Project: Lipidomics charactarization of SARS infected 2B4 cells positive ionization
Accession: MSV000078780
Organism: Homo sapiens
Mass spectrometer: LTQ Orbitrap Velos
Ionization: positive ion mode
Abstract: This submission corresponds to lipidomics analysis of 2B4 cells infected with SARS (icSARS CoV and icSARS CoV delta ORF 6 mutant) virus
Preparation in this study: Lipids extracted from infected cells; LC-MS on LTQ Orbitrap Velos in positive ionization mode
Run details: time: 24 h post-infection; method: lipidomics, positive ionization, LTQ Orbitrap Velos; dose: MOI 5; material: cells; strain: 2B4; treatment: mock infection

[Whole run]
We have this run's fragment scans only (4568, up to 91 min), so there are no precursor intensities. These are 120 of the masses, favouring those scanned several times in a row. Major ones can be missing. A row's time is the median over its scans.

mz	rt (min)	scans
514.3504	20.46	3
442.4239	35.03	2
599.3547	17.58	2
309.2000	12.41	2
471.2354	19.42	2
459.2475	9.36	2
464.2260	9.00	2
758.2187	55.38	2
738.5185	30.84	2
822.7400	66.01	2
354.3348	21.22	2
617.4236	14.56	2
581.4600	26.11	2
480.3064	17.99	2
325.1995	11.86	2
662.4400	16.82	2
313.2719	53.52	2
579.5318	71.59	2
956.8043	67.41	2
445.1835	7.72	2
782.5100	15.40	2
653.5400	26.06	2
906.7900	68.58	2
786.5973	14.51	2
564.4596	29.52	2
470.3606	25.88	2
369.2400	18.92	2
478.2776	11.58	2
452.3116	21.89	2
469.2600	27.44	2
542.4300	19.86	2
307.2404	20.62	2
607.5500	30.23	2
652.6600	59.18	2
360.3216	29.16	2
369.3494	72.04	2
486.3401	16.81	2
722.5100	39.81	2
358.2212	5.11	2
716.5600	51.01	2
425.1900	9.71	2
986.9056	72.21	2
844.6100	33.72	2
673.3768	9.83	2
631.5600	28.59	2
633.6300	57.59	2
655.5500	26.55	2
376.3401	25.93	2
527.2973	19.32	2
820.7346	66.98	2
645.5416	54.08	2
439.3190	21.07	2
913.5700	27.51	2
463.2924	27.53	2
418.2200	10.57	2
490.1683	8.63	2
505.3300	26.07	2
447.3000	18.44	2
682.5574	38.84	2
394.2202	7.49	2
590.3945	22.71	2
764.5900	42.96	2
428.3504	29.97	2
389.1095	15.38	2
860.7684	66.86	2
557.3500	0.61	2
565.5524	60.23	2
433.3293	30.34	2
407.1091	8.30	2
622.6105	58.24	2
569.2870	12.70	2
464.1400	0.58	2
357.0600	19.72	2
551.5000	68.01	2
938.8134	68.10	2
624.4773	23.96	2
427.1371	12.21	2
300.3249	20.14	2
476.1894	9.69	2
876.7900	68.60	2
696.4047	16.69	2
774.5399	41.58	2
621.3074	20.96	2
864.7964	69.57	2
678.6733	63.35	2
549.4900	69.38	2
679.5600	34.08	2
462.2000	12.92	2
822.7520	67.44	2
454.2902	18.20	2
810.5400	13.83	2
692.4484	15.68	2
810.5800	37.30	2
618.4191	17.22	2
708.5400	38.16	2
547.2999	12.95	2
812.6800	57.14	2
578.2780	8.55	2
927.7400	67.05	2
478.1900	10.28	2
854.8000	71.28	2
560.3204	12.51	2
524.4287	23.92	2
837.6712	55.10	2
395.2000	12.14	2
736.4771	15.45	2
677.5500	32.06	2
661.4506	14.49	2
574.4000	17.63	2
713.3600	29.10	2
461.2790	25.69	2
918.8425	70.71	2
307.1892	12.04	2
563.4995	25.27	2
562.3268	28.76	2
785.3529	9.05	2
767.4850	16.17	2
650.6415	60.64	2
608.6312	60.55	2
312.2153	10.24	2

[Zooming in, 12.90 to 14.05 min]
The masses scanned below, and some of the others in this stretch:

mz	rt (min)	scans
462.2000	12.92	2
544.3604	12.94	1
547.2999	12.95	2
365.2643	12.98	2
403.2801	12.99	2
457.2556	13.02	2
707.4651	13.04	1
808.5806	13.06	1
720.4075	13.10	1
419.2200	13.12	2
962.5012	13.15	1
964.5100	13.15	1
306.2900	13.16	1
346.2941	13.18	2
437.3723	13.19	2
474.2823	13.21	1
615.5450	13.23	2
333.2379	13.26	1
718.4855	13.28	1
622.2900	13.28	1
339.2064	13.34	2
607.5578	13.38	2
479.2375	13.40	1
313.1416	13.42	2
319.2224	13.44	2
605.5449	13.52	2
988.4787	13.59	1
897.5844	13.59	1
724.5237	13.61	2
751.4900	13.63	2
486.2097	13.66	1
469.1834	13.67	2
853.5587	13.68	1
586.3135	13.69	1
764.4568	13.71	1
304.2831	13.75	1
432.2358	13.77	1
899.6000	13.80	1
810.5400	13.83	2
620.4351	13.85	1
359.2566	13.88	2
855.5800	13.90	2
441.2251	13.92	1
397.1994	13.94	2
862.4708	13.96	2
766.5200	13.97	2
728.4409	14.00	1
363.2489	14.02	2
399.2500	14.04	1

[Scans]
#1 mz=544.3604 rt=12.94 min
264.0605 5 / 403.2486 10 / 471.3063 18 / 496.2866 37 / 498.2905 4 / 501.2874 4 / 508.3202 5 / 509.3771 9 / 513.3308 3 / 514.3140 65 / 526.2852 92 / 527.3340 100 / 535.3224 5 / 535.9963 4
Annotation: Losses from the precursor: NH3 to 527.3340. Fragment formulas: 527.3340 C32H47O6+, 514.3140 C30H44NO6+. Best ion formula, uncertain: C32H50NO6+. Confidence 0.54.

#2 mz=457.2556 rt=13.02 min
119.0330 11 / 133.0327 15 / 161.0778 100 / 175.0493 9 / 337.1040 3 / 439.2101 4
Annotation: Best ion formula, uncertain: C27H37O6+. This scan alone may not settle the call. Some main peaks are unassigned, so the spectrum may be mixed.

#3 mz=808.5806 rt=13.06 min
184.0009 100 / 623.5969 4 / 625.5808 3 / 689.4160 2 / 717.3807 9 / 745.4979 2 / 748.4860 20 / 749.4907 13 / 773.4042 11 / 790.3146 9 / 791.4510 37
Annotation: Best ion formula, uncertain: C46H83NO8P+.

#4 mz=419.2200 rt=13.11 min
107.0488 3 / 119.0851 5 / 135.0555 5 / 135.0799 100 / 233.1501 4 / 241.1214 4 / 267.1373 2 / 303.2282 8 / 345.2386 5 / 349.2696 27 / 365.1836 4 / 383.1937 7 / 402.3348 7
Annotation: Small ions: 135.0799 C9H11O+, 119.0851 C9H11+. Formula: undetermined. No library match.

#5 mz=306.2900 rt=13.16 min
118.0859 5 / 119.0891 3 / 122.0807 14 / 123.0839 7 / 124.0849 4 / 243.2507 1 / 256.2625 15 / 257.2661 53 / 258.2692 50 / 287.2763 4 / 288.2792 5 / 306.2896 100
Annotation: Formula: undetermined. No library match.

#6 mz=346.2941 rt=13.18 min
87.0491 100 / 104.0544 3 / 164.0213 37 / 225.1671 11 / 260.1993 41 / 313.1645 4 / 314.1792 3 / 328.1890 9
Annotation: Composition C19H40NO4+; not identified further. This scan alone may not settle the call. Some main peaks are unassigned, so the spectrum may be mixed.

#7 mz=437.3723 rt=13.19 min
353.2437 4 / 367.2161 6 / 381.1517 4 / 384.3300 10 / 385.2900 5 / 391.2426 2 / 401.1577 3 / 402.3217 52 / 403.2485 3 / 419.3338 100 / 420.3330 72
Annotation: Best ion formula, uncertain: C26H49N2O3+. This scan alone may not settle the call.

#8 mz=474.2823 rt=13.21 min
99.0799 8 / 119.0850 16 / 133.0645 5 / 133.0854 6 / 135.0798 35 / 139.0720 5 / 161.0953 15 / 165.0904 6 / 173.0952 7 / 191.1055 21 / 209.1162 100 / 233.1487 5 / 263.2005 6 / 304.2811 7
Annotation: Ion C27H40NO6+, likely [M+NH4]+ of C27H36O6; structure open. Confidence 0.85.

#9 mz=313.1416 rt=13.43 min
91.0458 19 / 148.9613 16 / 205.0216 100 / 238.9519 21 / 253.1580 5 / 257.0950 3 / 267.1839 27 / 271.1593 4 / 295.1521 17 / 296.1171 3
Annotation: Composition C19H21O4+; not identified further. This scan alone may not settle the call. Some main peaks are unassigned, so the spectrum may be mixed.

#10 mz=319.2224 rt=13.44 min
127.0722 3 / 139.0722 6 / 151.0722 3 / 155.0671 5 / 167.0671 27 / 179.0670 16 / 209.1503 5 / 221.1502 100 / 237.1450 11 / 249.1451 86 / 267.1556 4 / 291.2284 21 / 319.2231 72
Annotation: Losses from the precursor: CO to 291.2284. Candidate ion formulas, none certain: C18H32NaO3+, score 0.15. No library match.

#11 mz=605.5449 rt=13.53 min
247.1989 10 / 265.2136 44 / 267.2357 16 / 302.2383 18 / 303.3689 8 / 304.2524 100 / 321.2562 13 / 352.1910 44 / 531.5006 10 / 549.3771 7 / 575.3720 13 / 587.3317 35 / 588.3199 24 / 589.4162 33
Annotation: Composition C39H73O4+; not identified further. This scan alone may not settle the call. Some main peaks are unassigned, so the spectrum may be mixed.

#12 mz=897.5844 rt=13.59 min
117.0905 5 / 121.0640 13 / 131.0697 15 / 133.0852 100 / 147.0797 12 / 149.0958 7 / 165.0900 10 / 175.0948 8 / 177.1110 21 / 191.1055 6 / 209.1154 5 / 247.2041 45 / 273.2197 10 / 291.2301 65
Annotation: Small ions: 149.0958 C10H13O+, 133.0852 C6H13O3+, 131.0697 C6H11O3+, 117.0905 C6H13O2+. Formula: undetermined. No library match.

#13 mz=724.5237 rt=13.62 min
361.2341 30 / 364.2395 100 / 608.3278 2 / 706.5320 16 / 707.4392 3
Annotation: Composition C41H75NO7P+; not identified further. This scan alone may not settle the call. Confidence 0.98.

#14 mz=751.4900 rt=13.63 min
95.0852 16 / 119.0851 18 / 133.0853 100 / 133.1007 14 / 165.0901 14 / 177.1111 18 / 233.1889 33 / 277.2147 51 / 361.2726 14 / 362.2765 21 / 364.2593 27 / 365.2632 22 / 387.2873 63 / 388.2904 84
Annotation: Small ions: 133.1007 C10H13+, 133.0853 C6H13O3+, 119.0851 C9H11+, 95.0852 C7H11+. Formula: undetermined. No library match.

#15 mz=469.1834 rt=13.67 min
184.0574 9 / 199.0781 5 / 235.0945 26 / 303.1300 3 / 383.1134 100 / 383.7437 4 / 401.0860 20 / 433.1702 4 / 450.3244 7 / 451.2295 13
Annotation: Best ion formula, uncertain: C26H29O8+. This scan alone may not settle the call.

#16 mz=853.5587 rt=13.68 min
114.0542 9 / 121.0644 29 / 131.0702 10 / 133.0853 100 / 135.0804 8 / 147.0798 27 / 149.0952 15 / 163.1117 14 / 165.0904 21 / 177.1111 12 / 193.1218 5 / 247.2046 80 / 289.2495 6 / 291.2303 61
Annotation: Small ions: 163.1117 C11H15O+, 133.0853 C6H13O3+, 131.0702 C6H11O3+, 121.0644 C8H9O+, 114.0542 C5H8NO2+. Formula: undetermined. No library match.

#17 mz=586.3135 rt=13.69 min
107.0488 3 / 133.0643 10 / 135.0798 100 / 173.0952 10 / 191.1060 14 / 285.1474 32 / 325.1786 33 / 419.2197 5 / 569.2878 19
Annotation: Losses from the precursor: NH3 to 569.2878. Fragment formulas: 569.2878 C36H41O6+, 325.1786 C21H25O3+, 285.1474 C18H21O3+, 191.1060 C12H15O2+, 135.0798 C9H11O+, 133.0643 C9H9O+. Tentatively CC(C)(c1ccc(O)cc1)c1ccc(OCC(O)COc2ccc(C(C)(C)c3ccc(OCC4CO4)cc3)cc2)cc1 or a related isomer (C36H40O6, [M+NH4]+). Confidence 0.50.
Possible structures for C36H40O6 [M+NH4]+ (probability): CC(C)(c1ccc(O)cc1)c1ccc(OCC(O)COc2ccc(C(C)(C)c3ccc(OCC4CO4)cc3)cc2)cc1, p=22%; CC1(C)c2ccc(cc2)OCC(O)COc2ccc(cc2)C(C)(C)c2ccc(cc2)OCC(O)COc2ccc1cc2, p=22%; other, p=56%

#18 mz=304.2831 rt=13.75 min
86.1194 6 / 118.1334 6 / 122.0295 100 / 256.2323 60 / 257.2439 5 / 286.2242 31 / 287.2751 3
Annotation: Best ion formula, uncertain: C17H38NO3+. This scan alone may not settle the call. Some main peaks are unassigned, so the spectrum may be mixed.

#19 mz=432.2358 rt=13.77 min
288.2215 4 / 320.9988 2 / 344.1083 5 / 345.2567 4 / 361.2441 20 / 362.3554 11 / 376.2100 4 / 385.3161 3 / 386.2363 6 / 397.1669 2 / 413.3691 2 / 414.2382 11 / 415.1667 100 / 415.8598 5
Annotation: Best ion formula, uncertain: C24H34NO6+. This scan alone may not settle the call. Some main peaks are unassigned, so the spectrum may be mixed.

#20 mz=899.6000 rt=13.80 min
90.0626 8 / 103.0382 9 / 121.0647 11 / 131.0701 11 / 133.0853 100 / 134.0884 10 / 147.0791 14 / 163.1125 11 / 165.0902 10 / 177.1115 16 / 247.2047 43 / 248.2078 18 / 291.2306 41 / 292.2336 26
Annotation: Small ions: 133.0853 C6H13O3+, 131.0701 C6H11O3+, 121.0647 C8H9O+, 103.0382 C4H7O3+. Formula: undetermined. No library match.

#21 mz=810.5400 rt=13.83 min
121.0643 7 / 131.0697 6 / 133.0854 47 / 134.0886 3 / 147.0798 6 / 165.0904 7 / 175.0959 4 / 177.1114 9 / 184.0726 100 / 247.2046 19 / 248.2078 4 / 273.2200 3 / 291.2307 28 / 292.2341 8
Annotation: Fragment formulas: 291.2307 C19H31O2+, 247.2046 C17H27O+, 184.0726 C5H15NO4P+, 121.0643 C8H9O+. A weak lead: PC 40:9, C48H78NO8P, [M+H-H2O]+. Confidence 0.50.

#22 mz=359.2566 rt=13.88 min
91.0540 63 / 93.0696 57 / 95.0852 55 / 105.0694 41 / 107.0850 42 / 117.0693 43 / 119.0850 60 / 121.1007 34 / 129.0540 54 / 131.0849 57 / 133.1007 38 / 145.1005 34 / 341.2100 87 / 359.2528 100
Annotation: Small ions: 131.0849 C10H11+, 119.0850 C9H11+, 95.0852 C7H11+, 93.0696 C7H9+, 91.0540 C7H7+. Formula: undetermined. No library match.

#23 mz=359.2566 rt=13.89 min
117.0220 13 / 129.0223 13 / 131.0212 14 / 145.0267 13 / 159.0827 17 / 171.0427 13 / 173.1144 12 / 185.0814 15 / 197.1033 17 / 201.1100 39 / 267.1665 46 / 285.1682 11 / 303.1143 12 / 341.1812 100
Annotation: Composition C23H35O3+; not identified further. This scan alone may not settle the call. Some main peaks are unassigned, so the spectrum may be mixed.

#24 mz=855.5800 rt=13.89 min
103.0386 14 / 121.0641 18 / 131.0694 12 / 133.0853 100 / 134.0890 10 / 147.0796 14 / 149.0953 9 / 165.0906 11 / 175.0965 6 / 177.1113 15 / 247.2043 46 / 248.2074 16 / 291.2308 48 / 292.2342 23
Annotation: Small ions: 149.0953 C10H13O+, 133.0853 C6H13O3+, 121.0641 C8H9O+, 103.0386 C4H7O3+. Formula: undetermined. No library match.

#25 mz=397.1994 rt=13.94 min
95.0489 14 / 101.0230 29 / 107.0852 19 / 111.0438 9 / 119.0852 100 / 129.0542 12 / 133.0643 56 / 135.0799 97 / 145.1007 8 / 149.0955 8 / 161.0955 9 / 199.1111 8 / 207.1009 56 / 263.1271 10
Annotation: Assigned ions: 135.0799 C9H11O+, 119.0852 C9H11+. Best ion formula, uncertain: C24H29O5+. Confidence 0.58.
Possible structures for C24H30O6 [M+H-H2O]+ (probability): Dimethyldibenzylidene sorbitol, Cc1ccc(C2OC3COC(c4ccc(C)c(C)c4)OC3C(C(O)CO)O2)cc1C, p=10%; Cc1cc(C)cc(C2OC3COC(c4cc(C)cc(C)c4)OC3C(C(O)CO)O2)c1, p=3%; other, p=87%

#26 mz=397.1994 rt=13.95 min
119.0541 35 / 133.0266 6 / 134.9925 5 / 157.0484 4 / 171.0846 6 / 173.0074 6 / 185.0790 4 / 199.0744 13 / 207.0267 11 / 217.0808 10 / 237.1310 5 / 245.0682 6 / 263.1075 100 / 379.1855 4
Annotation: Composition C24H29O5+; not identified further. This scan alone may not settle the call.

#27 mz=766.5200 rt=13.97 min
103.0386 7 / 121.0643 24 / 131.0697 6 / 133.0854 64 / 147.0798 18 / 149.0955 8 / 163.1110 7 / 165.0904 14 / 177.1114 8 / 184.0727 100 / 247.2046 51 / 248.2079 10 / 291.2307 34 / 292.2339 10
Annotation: Small ions: 163.1110 C11H15O+, 149.0955 C10H13O+, 133.0854 C6H13O3+, 121.0643 C8H9O+, 103.0386 C4H7O3+. Formula: undetermined. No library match.

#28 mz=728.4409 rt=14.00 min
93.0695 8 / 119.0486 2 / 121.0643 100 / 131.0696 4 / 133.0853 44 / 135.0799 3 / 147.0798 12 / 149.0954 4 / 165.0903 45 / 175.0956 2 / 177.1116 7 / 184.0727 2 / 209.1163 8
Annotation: Fragment formulas: 165.0903 C10H13O2+, 121.0643 C8H9O+. [M+NH4]+ of C34H62O15; best candidate, uncertain: OCCOCCOCCOCCOCCOCCOCCOCCOCCOCCOCCOCCOCCOCCOc1ccccc1. Confidence 0.61. Class: Phenol ethers.
Possible structures for C34H62O15 [M+NH4]+ (probability): OCCOCCOCCOCCOCCOCCOCCOCCOCCOCCOCCOCCOCCOCCOc1ccccc1, p=61%; other, p=39%

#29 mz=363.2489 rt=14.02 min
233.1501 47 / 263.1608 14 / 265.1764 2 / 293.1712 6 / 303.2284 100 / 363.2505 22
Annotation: Losses from the precursor: C2H4O2 to 303.2284. Candidate ion formulas, none certain: C20H36NaO4+, score 0.24; C20H34F3O2+, score 0.10. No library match.

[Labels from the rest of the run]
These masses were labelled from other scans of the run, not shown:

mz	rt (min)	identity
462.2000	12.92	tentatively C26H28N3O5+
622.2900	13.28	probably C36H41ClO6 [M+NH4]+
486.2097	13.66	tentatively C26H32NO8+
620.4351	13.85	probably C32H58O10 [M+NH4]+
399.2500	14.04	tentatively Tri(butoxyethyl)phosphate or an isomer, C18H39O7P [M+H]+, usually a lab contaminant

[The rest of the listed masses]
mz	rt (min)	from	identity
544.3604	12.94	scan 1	tentatively C32H50NO6+
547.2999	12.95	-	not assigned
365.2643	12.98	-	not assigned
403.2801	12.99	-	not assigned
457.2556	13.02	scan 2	tentatively C27H37O6+ (the spectrum may be mixed)
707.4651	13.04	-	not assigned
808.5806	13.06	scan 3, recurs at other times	tentatively C46H83NO8P+ (perhaps background, or a peak's tail)
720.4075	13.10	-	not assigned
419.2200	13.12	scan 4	not assigned
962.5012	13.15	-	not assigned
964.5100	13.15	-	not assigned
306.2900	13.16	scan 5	not assigned
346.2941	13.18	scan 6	probably C19H40NO4+ (the spectrum may be mixed)
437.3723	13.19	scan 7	tentatively C26H49N2O3+
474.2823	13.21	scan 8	probably C27H36O6 [M+NH4]+
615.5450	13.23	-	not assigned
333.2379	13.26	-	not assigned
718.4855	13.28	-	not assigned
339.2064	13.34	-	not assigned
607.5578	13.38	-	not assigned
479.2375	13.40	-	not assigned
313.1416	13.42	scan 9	probably C19H21O4+ (the spectrum may be mixed)
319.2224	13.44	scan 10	not assigned
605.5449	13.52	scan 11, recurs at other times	probably C39H73O4+ (the spectrum may be mixed) (perhaps background, or a peak's tail)
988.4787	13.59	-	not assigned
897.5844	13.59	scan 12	not assigned
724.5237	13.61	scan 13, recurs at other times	probably C41H75NO7P+ (perhaps background, or a peak's tail)
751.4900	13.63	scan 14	not assigned
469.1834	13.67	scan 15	tentatively C26H29O8+
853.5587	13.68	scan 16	not assigned
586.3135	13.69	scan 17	tentatively CC(C)(c1ccc(O)cc1)c1ccc(OCC(O)COc2ccc(C(C)(C)c3ccc(OCC4CO4)cc3)cc2)cc1 or an isomer, C36H40O6 [M+NH4]+, usually a lab contaminant
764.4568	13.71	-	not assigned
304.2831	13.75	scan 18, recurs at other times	tentatively C17H38NO3+ (the spectrum may be mixed) (perhaps background, or a peak's tail)
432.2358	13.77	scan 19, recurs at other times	tentatively C24H34NO6+ (the spectrum may be mixed) (perhaps background, or a peak's tail)
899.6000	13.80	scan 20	not assigned
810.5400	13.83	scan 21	tentatively PC 40:9, C48H78NO8P [M+H-H2O]+
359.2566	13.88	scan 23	probably C23H35O3+ (the spectrum may be mixed)
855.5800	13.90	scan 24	not assigned
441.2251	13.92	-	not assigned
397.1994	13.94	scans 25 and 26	tentatively C24H29O5+
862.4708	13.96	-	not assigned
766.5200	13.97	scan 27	not assigned
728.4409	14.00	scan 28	tentatively OCCOCCOCCOCCOCCOCCOCCOCCOCCOCCOCCOCCOCCOCCOc1ccccc1, C34H62O15 [M+NH4]+, usually a lab contaminant
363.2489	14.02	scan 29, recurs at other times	not assigned (perhaps background, or a peak's tail)